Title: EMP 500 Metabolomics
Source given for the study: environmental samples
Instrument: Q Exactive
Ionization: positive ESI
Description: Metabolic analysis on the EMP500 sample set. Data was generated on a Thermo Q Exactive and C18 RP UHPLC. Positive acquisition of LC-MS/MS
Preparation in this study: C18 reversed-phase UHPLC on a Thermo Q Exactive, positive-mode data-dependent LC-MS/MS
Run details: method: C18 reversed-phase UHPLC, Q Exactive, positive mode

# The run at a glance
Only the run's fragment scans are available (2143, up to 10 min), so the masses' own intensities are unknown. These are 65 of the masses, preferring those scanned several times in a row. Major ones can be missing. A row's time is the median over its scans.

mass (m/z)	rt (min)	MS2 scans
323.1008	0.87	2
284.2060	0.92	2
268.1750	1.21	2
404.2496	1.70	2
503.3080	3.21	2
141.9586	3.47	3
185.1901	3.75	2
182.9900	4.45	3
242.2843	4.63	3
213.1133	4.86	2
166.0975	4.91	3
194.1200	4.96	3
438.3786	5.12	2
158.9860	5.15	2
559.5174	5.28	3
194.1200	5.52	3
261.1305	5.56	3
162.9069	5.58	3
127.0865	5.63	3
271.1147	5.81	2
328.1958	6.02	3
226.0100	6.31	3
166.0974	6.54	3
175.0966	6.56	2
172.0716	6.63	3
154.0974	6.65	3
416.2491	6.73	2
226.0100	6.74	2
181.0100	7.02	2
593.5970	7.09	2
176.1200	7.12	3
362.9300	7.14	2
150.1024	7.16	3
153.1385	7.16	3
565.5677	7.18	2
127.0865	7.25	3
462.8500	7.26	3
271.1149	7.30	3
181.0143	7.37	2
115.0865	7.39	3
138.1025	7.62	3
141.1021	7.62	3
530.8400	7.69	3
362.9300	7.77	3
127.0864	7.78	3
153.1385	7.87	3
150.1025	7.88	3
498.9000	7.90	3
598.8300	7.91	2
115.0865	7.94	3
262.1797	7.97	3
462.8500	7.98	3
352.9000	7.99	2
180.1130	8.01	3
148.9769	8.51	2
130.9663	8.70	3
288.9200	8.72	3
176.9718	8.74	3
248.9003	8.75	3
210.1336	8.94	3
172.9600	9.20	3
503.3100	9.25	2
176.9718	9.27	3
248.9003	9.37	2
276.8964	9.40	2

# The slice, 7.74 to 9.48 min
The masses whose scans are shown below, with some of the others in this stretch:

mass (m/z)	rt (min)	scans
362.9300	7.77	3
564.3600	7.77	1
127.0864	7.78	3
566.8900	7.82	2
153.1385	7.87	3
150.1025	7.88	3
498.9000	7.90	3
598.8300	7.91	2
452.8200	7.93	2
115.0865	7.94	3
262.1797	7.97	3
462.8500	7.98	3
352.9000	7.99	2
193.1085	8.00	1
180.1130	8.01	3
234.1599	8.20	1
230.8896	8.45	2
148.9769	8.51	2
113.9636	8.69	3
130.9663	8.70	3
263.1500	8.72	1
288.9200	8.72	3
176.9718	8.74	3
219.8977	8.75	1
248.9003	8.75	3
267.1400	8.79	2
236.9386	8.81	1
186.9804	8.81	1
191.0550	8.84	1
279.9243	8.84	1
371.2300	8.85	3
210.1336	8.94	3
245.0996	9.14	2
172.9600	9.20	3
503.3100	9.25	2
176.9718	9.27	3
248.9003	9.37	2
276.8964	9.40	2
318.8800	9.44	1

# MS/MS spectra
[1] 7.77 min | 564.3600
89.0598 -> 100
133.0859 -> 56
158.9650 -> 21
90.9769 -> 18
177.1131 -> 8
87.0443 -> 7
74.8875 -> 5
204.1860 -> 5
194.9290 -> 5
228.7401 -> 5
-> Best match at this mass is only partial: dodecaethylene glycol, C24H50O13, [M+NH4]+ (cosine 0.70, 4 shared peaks). Formula: undetermined. Fragments with one fitting formula: 89.0598 C4H9O2+, 87.0443 C4H7O2+. Possible markers: 89.0598 (polyethylene glycol unit).

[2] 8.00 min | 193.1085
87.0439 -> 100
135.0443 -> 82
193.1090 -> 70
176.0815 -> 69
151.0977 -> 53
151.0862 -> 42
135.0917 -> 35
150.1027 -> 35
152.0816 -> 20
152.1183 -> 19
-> Best ion formula, uncertain: C9H13N4O+. Another ion of the same compound would help confirm this.
Annotated peaks: m/z 135.0917 C8H11N2+; m/z 150.1027 C8H12N3+; m/z 151.0862 C8H11N2O+; m/z 151.0977 C7H11N4+; m/z 152.0816 C7H10N3O+; m/z 176.0815 C9H10N3O+; m/z 193.1090 C9H13N4O+ precursor

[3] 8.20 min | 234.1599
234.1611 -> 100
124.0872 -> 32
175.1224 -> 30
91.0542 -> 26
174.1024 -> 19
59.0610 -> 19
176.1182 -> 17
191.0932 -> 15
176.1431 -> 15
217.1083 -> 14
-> Best ion formula, uncertain: C13H20N3O+. Another ion of the same compound would help confirm this.
Annotated peaks: m/z 59.0610 C2H7N2+; m/z 91.0542 C7H7+; m/z 124.0872 C6H10N3+; m/z 174.1024 C10H12N3+; m/z 175.1224 C11H15N2+; m/z 176.1182 C10H14N3+; m/z 176.1431 C12H18N+; m/z 234.1611 C13H20N3O+ precursor

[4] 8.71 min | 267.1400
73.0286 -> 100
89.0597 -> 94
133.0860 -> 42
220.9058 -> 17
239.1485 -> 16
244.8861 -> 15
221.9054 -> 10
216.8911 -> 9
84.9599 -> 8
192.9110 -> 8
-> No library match. Formula: undetermined. Fragments with one fitting formula: 89.0597 C4H9O2+, 73.0286 C3H5O2+. Possible markers: 89.0597 (polyethylene glycol unit).

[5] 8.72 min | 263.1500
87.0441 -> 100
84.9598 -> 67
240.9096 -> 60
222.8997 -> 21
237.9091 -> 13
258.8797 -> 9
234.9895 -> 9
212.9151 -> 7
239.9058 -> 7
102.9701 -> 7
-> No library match. Formula: undetermined. Fragments with one fitting formula: 87.0441 C4H7O2+.

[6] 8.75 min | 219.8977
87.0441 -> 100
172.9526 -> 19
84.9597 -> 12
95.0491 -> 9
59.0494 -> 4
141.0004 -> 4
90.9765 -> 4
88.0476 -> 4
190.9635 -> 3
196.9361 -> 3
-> Reads as inorganic or metal-containing ion.

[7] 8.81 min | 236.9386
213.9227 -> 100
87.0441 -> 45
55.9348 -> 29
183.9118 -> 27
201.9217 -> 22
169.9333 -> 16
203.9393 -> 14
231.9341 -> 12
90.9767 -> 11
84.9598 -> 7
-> Reads as inorganic or metal-containing ion.

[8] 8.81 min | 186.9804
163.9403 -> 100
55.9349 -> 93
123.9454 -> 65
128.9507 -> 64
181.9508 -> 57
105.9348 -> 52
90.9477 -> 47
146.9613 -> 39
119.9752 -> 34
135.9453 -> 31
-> Reads as inorganic or metal-containing ion.

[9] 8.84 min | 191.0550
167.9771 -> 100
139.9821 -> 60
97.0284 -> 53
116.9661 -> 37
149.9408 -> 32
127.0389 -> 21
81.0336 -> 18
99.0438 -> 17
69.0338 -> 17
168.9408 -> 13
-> Best ion formula, uncertain: C7H11O6+. May be an in-source fragment. Much of the strong signal is not assigned to this ion.

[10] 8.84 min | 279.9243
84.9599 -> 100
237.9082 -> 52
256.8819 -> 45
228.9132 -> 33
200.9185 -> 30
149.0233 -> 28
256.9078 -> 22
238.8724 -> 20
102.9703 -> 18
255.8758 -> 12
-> Reads as inorganic or metal-containing ion.

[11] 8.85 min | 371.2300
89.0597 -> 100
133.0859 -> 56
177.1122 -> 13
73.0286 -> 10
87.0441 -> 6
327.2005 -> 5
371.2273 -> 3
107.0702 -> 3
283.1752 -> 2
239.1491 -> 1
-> [M+H]+ of C16H34O9; probably Octaethylene glycol, OCCOCCOCCOCCOCCOCCOCCOCCO or a near isomer.
Ranked candidates for C16H34O9 [M+H]+: 0.33 Octaethylene glycol, OCCOCCOCCOCCOCCOCCOCCOCCO; 0.67 other
Annotated peaks: m/z 73.0286 C3H5O2+; m/z 87.0441 C4H7O2+; m/z 89.0597 C4H9O2+; m/z 177.1122 C8H17O4+; m/z 327.2005 C14H31O8+; m/z 371.2273 C16H35O9+ precursor

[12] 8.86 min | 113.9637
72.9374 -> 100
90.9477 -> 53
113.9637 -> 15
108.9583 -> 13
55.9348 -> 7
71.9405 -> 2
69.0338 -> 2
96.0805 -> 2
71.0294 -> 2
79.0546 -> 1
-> Likely iron adduct ion: FeC2H4NO+.

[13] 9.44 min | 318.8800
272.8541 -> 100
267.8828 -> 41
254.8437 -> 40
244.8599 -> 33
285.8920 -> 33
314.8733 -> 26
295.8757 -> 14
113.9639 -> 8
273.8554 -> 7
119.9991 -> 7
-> Reads as inorganic or metal-containing ion.

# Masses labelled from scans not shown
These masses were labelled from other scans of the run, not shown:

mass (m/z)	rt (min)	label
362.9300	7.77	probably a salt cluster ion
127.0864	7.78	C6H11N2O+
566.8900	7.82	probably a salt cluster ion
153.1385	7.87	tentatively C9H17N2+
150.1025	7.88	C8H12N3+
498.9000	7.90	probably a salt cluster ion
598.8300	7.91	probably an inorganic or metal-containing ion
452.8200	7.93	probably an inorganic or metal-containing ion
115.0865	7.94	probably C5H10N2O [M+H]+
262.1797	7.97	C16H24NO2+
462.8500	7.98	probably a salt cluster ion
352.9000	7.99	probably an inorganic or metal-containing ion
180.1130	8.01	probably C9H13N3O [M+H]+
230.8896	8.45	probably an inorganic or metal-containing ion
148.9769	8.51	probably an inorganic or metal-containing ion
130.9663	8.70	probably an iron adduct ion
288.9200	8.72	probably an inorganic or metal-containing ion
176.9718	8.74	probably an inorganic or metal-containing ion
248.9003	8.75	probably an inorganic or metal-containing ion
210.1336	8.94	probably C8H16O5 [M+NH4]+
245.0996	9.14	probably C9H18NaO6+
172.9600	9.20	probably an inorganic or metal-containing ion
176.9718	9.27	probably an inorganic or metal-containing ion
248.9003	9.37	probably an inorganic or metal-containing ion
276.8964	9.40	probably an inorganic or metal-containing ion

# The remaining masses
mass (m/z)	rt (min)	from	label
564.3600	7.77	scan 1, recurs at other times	not assigned (perhaps background, or a peak's tail)
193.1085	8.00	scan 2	tentatively C9H13N4O+
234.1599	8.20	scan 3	tentatively C13H20N3O+
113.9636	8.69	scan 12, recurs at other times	probably an iron adduct ion (perhaps background, or a peak's tail)
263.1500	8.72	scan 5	not assigned
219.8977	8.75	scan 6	probably an inorganic or metal-containing ion
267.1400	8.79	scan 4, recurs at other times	not assigned (perhaps background, or a peak's tail)
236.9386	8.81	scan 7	probably an inorganic or metal-containing ion
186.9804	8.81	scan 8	probably an inorganic or metal-containing ion
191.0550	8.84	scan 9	tentatively C7H11O6+ (the spectrum may be mixed)
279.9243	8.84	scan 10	probably an inorganic or metal-containing ion
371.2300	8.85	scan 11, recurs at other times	likely Octaethylene glycol or an isomer, C16H34O9 [M+H]+, usually a lab contaminant (perhaps background, or a peak's tail)
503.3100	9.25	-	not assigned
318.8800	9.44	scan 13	probably an inorganic or metal-containing ion